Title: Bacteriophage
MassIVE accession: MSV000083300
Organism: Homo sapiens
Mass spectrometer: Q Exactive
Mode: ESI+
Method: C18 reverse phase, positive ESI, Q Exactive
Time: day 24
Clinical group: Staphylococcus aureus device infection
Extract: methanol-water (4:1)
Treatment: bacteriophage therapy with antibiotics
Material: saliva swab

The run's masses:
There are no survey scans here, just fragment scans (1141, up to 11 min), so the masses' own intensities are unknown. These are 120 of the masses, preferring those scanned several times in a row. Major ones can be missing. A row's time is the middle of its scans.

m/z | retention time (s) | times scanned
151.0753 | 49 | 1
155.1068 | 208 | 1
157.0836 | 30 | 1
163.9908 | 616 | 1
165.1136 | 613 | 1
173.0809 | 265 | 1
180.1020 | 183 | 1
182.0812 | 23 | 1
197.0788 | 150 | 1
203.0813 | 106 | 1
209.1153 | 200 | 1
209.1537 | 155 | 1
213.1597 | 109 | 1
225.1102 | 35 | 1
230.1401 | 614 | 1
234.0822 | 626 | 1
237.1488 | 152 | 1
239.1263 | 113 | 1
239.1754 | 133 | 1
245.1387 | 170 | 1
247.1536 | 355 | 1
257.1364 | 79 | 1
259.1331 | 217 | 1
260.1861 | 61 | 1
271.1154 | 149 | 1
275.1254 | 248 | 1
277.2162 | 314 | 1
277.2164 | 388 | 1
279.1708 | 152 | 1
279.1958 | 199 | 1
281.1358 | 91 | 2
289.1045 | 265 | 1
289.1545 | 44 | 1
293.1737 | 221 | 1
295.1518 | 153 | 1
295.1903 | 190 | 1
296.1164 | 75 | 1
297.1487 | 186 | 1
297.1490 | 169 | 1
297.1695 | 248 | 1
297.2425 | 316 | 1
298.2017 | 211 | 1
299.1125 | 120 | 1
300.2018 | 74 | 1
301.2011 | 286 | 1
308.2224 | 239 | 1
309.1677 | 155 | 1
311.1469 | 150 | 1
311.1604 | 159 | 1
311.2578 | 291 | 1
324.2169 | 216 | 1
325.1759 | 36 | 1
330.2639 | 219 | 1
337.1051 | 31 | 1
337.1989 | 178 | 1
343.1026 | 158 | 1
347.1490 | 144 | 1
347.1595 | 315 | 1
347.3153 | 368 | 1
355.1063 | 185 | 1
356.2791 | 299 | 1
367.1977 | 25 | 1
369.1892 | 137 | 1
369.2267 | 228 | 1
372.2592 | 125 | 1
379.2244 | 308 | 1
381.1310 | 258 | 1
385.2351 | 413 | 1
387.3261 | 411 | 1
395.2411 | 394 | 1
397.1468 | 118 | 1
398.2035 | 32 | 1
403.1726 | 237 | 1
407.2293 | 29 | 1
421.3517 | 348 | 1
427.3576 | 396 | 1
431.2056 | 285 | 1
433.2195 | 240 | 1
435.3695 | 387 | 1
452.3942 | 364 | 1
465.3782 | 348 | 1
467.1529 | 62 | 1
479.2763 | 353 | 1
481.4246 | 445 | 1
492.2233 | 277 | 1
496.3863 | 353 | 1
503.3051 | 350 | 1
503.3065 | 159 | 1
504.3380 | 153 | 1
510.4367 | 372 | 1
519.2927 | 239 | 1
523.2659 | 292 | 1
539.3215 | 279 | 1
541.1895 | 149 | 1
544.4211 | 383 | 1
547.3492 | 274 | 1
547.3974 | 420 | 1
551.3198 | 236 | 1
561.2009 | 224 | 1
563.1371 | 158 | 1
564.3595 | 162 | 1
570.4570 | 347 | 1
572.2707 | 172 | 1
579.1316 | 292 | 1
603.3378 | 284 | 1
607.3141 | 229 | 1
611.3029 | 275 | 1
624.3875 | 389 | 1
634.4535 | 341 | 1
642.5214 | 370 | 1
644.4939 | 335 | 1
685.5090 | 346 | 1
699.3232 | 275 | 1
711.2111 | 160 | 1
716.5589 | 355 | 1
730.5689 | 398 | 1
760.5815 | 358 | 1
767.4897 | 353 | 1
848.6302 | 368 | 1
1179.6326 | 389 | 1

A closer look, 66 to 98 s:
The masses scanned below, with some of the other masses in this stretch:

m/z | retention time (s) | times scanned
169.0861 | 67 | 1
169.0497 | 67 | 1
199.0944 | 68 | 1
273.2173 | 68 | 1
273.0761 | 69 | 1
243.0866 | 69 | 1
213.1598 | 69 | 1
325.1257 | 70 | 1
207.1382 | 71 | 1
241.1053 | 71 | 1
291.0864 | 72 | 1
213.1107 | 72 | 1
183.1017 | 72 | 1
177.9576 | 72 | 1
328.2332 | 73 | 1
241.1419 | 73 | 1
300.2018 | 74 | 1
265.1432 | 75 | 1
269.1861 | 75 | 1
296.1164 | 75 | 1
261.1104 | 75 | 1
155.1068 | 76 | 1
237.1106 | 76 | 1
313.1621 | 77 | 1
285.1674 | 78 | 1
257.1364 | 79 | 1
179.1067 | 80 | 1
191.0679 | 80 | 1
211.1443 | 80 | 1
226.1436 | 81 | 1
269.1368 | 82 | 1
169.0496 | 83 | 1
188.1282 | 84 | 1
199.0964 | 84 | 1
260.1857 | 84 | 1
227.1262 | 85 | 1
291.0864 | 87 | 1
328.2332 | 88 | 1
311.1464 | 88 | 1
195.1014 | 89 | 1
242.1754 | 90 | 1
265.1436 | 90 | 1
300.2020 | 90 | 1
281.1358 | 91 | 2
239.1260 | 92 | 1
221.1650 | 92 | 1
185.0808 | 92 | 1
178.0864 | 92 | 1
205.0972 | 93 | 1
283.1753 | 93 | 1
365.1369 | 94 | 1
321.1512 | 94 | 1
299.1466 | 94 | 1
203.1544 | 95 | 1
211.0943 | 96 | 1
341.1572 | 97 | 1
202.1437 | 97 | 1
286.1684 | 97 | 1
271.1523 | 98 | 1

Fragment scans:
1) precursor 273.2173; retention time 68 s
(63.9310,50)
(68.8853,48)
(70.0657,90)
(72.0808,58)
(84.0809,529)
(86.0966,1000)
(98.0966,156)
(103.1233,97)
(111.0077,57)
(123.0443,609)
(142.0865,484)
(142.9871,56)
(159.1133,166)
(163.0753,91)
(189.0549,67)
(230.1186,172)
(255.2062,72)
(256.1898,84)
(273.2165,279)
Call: Ion C14H29N2O3+, likely [M+H]+ of C14H28N2O3; structure open.

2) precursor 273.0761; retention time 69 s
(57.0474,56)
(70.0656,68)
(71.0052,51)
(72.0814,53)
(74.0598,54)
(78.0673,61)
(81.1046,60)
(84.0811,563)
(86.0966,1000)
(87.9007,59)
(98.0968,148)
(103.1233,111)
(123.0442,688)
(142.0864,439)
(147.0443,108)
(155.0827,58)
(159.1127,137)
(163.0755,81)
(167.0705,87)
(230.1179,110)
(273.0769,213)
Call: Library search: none. No formula scored well. Small ions: 142.0864 C7H12NO2+, 123.0442 C7H7O2+, 98.0968 C6H12N+, 86.0966 C5H12N+, 84.0811 C5H10N+. Often a marker: 86.0966 (leucine or isoleucine immonium), 84.0811 (lysine or pipecolate immonium); isomers are possible.

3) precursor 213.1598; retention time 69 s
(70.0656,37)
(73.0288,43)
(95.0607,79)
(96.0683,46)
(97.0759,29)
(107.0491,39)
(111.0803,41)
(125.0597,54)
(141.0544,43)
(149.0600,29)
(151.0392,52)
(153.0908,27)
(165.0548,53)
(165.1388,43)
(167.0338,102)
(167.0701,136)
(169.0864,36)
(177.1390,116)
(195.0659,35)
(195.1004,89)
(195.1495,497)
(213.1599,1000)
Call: Fragments: 195.1495 C11H19N2O+, 177.1390 C11H17N2+, 165.1388 C10H17N2+, 125.0597 C7H9O2+, 95.0607 C5H7N2+, 73.0288 C3H5O2+. Ion C11H21N2O2+, likely [M+H]+ of C11H20N2O2; structure open.

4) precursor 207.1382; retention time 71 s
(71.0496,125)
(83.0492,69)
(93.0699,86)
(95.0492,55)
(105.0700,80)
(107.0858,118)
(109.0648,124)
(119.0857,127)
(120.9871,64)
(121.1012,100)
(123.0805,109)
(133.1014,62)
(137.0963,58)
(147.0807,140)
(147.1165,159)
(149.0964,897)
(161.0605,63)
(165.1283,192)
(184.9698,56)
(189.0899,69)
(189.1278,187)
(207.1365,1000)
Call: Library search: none. Ranked ion formulas (unconfirmed): C13H19O2+ 0.94. If C13H19O2+: fragments: 189.1278 C13H17O+, 165.1283 C11H17O+, 149.0964 C10H13O+. Losses from the precursor: H2O to 189.1278, C2H2O to 165.1283, C2H4O2 to 147.1165.

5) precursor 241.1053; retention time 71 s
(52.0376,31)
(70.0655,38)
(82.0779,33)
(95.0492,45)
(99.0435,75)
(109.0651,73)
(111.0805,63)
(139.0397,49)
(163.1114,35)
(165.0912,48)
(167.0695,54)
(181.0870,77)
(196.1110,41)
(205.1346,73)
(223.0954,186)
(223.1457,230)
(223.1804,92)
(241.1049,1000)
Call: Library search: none. No formula scored well. Losses from the precursor: H2O to 223.0954. Small ions: 111.0805 C7H11O+, 95.0492 C6H7O+, 70.0655 C4H8N+. Often a marker: 70.0655 (proline immonium); isomers are possible.

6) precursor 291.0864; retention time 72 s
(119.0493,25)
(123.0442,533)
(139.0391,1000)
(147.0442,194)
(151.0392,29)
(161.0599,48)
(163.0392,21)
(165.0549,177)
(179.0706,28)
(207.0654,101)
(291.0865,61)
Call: Assigned ions: 165.0549 C9H9O3+, 147.0442 C9H7O2+, 139.0391 C7H7O3+, 123.0442 C7H7O2+. Putatively epicatechin (C15H14O6, [M+H]+): Oc1cc(O)c2c(c1)OC(c1ccc(O)c(O)c1)C(O)C2 Alternative with the same formula: 3`,4,4`,5,7-Pentahydroxyflavan (Oc1cc(O)c2c(c1)OC(c1ccc(O)c(O)c1)CC2O).

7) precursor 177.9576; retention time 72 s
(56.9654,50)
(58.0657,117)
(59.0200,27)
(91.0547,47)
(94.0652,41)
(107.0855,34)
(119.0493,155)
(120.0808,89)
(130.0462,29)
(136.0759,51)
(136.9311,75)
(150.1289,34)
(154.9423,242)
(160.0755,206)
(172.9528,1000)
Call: Likely inorganic or metal-containing ion.

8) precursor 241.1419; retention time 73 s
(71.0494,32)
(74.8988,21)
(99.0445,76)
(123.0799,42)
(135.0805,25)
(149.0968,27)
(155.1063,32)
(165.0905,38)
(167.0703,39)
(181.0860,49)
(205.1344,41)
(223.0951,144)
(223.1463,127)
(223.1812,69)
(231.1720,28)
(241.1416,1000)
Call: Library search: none. No formula scored well. Small ions: 135.0805 C9H11O+, 99.0445 C5H7O2+, 71.0494 C4H7O+.

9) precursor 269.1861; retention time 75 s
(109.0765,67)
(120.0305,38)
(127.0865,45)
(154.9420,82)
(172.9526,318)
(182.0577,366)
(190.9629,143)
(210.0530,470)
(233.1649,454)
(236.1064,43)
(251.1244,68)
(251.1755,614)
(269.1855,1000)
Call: Assigned ions: 251.1755 C14H23N2O2+, 233.1649 C14H21N2O+, 127.0865 C6H11N2O+, 109.0765 C6H9N2+. Ion formula probably C14H25N2O3+.

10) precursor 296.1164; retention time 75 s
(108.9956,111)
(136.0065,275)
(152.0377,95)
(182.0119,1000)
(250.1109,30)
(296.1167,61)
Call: Fragments: 182.0119 C4H8NO5S+, 152.0377 C4H10NO3S+, 136.0065 C3H6NO3S+, 108.9956 C2H5O3S+. Ion C11H22NO6S+, likely [M+H]+ of C11H21NO6S; structure open.
Candidates for C11H21NO6S [M+H]+, with the chance of each:
0.19 CCCCCC(=O)CC(NCCS(=O)(=O)O)C(=O)O (in silico)
0.81 not listed

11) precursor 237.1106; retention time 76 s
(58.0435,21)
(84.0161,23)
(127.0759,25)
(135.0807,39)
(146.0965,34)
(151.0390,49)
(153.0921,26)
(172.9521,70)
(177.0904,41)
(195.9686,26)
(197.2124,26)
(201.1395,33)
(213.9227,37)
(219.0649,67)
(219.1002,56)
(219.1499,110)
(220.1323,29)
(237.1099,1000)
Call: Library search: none. No formula scored well. Losses from the precursor: H2O to 219.1002, C2H4O2 to 177.0904. Small ions: 146.0965 C10H12N+, 135.0807 C9H11O+, 127.0759 C7H11O2+.

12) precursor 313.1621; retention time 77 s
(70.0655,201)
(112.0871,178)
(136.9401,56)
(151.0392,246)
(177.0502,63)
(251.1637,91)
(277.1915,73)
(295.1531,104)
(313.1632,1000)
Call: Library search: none. No formula scored well. Small ions: 112.0871 C5H10N3+, 70.0655 C4H8N+. Often a marker: 70.0655 (proline immonium); isomers are possible.

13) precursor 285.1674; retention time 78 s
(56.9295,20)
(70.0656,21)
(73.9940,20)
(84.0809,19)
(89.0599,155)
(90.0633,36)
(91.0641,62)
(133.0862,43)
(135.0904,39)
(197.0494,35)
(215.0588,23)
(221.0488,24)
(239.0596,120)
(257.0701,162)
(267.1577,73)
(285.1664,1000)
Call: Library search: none. No formula scored well. Losses from the precursor: H2O to 267.1577. Small ions: 133.0862 C6H13O3+, 89.0599 C4H9O2+, 84.0809 C5H10N+, 70.0656 C4H8N+. Often a marker: 133.0862 (polyethylene glycol unit), 89.0599 (polyethylene glycol unit); isomers are possible.

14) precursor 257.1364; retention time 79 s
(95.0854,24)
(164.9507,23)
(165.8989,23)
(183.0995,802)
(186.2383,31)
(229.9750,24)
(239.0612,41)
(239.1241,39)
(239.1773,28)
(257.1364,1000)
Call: Ion formula probably C11H22NaO5+. A better scan would help confirm this.
Candidates for C11H22O5 [M+Na]+, with the chance of each:
0.10 Xylarioic acid B, CCC(C)C(O)C(C)(O)C(O)C(C)C(=O)O
0.04 Methyl 3,7,9-trihydroxydecanoate, COC(=O)CC(O)CCCC(O)CC(C)O
0.86 not listed

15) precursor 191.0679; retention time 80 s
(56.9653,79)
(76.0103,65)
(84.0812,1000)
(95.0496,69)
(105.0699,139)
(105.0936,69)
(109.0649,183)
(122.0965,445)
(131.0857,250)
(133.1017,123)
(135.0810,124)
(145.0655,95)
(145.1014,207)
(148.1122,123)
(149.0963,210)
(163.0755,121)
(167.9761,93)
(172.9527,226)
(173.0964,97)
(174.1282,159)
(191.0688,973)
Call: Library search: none. No formula scored well. Small ions: 135.0810 C9H11O+, 109.0649 C7H9O+, 105.0699 C8H9+, 95.0496 C6H7O+, 84.0812 C5H10N+. Often a marker: 84.0812 (lysine or pipecolate immonium); isomers are possible.

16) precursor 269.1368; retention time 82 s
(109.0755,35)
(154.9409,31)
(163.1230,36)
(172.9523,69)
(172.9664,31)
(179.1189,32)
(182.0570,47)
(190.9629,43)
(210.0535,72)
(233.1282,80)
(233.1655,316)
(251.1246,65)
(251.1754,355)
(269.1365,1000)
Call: Ion formula probably C12H22NaO5+. A better scan would help confirm this.

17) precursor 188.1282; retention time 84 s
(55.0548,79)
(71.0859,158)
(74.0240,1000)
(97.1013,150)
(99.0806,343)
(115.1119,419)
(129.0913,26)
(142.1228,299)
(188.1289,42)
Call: Tentatively 2-amino-4-oxononanoic acid, CCCCCC(=O)CC(N)C(=O)O (C9H17NO3, [M+H]+).
Candidates for C9H17NO3 [M+H]+, with the chance of each:
0.70 2-amino-4-oxononanoic acid, CCCCCC(=O)CC(N)C(=O)O
0.30 not listed

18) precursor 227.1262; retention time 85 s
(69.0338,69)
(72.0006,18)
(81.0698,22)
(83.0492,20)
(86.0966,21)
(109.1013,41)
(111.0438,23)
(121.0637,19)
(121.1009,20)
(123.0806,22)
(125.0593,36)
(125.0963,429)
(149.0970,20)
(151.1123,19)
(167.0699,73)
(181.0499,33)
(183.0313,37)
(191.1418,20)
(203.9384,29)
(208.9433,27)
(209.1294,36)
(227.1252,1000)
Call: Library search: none. No formula scored well. Small ions: 125.0963 C8H13O+, 123.0806 C8H11O+, 109.1013 C8H13+, 81.0698 C6H9+, 69.0338 C4H5O+.

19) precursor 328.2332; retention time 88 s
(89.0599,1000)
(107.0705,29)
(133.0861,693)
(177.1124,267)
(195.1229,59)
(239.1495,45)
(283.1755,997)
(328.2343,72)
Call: Tentatively CCOCCOCCOCCOCCOCCOCCO (C14H30O7, [M+NH4]+).
Candidates for C14H30O7 [M+NH4]+, with the chance of each:
0.63 CCOCCOCCOCCOCCOCCOCCO
0.37 not listed

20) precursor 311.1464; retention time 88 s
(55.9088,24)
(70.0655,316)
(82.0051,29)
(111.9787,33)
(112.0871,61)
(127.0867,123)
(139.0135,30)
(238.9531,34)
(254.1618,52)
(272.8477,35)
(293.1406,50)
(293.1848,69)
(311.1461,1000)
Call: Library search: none. Ranked ion formulas (unconfirmed): C12H19N6O4+ 0.20. Small ions: 127.0867 C6H11N2O+, 112.0871 C5H10N3+, 70.0655 C4H8N+. Often a marker: 70.0655 (proline immonium); isomers are possible.

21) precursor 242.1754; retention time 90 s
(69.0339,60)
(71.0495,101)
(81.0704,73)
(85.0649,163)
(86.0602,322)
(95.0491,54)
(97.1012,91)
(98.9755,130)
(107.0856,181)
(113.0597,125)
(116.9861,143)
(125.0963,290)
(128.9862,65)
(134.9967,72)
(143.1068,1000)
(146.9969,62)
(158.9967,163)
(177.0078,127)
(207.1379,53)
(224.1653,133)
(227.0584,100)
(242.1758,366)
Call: Ion formula probably C13H24NO3+.

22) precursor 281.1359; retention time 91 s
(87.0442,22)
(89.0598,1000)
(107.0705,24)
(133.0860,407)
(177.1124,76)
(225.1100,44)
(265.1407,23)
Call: Ion formula probably C13H22NaO5+. This ion alone may not settle the call.

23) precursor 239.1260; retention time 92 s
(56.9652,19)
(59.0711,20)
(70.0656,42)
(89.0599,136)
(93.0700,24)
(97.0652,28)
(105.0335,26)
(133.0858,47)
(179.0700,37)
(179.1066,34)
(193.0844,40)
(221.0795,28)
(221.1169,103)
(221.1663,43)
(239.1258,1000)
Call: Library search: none. No formula scored well. Losses from the precursor: C2H6O to 193.0844. Small ions: 133.0858 C6H13O3+, 97.0652 C6H9O+, 93.0700 C7H9+, 89.0599 C4H9O2+, 70.0656 C4H8N+. Often a marker: 133.0858 (polyethylene glycol unit), 89.0599 (polyethylene glycol unit), 70.0656 (proline immonium); isomers are possible.

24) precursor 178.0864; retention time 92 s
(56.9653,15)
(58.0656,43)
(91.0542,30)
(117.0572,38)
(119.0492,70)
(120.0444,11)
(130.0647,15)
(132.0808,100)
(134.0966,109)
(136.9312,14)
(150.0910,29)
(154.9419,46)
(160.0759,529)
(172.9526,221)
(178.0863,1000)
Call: Assigned product ions: 160.0759 C10H10NO+, 134.0966 C9H12N+, 132.0808 C9H10N+. Ion C10H12NO2+, likely [M+H]+ of C10H11NO2; structure open.
Candidates for C10H11NO2 [M+H]+, with the chance of each:
0.06 CN1CC23CC1C=CC2=CC(=O)O3
0.06 3-(methylaminomethyl)-3H-2-benzofuran-1-one, CNCC1OC(=O)c2ccccc21
0.88 not listed

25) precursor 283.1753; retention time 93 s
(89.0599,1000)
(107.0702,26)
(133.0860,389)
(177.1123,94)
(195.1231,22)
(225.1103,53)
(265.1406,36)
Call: Neutral formula C12H26O7 ([M+H]+); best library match Hexaethylene glycol, SMILES O(CCO)CCOCCOCCOCCOCCO. A positional isomer or stereoisomer could give the same spectrum.

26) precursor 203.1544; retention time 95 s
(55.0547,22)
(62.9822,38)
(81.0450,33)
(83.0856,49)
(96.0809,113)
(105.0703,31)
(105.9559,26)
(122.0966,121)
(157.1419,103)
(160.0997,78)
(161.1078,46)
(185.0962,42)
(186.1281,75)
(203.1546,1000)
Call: Assigned ions: 186.1281 C13H16N+, 161.1078 C10H13N2+, 122.0966 C8H12N+, 96.0809 C6H10N+, 83.0856 C6H11+, 81.0450 C4H5N2+. Ion C13H19N2+, likely [M+H]+ of C13H18N2; structure open.
Candidates for C13H18N2 [M+H]+, with the chance of each:
0.13 octaaminoacridine, Nc1c2c(nc3c1CCCC3)CCCC2
0.05 Cc1cccc(NC2=NC(C)CC2)c1C
0.03 Cc1cccc(C)c1NC1=NC(C)CC1
0.79 not listed

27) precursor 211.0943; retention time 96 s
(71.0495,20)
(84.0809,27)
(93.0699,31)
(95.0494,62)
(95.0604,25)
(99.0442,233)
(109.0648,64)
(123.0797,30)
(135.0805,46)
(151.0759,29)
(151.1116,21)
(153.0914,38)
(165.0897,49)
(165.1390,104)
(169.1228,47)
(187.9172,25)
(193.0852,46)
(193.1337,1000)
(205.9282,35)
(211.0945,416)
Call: Ion formula probably C9H16NaO4+. A better scan would help confirm this.

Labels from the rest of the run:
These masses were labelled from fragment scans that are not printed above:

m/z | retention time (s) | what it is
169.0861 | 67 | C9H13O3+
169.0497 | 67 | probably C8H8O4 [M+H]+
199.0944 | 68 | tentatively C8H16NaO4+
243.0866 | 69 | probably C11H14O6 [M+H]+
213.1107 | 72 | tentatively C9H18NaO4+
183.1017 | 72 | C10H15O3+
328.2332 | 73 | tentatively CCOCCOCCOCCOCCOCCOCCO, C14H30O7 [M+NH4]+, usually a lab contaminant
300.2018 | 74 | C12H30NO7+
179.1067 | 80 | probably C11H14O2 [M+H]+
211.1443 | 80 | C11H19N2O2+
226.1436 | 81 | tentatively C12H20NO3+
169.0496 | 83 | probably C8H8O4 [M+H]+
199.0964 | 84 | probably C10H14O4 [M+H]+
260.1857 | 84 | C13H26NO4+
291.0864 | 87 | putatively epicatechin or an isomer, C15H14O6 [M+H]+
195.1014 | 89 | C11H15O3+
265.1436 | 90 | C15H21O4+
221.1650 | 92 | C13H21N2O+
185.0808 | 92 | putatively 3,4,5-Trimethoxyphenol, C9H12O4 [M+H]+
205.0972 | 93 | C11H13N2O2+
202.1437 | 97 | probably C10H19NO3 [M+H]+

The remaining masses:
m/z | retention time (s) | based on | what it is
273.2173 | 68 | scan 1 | probably C14H28N2O3 [M+H]+
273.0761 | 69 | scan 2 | unknown
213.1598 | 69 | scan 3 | probably C11H20N2O2 [M+H]+
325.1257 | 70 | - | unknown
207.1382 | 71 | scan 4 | unknown
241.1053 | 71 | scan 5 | unknown
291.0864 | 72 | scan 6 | putatively epicatechin or an isomer, C15H14O6 [M+H]+
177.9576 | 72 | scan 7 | probably an inorganic or metal-containing ion
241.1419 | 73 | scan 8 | unknown
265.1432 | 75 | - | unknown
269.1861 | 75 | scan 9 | tentatively C14H25N2O3+
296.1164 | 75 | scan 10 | probably C11H21NO6S [M+H]+
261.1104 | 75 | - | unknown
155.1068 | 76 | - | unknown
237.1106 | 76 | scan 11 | unknown
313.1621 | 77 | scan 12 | unknown
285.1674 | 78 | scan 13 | unknown
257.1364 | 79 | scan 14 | tentatively C11H22NaO5+
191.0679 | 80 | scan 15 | unknown
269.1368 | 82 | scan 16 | tentatively C12H22NaO5+
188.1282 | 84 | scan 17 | tentatively 2-amino-4-oxononanoic acid, C9H17NO3 [M+H]+
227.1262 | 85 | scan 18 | unknown
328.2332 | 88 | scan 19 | tentatively CCOCCOCCOCCOCCOCCOCCO, C14H30O7 [M+NH4]+, usually a lab contaminant
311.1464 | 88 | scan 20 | unknown
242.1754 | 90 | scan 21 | tentatively C13H24NO3+
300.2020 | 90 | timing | probably [M+NH4]+ of the molecule that gives 283.1753 (putatively Hexaethylene glycol), usually a lab contaminant
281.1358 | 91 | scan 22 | tentatively C13H22NaO5+
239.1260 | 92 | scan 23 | unknown
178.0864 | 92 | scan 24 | probably C10H11NO2 [M+H]+
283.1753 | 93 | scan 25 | putatively Hexaethylene glycol, C12H26O7 [M+H]+, usually a lab contaminant
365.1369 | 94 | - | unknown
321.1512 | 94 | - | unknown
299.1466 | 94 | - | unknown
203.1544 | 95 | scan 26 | probably C13H18N2 [M+H]+
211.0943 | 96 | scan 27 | tentatively C9H16NaO4+
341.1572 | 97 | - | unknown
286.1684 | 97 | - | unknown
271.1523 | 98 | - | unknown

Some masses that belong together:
- At 93 s, 2 masses probably come from one molecule, putatively Hexaethylene glycol (C12H26O7), usually a lab contaminant: 283.1753 [M+H]+ and 300.2020 [M+NH4]+.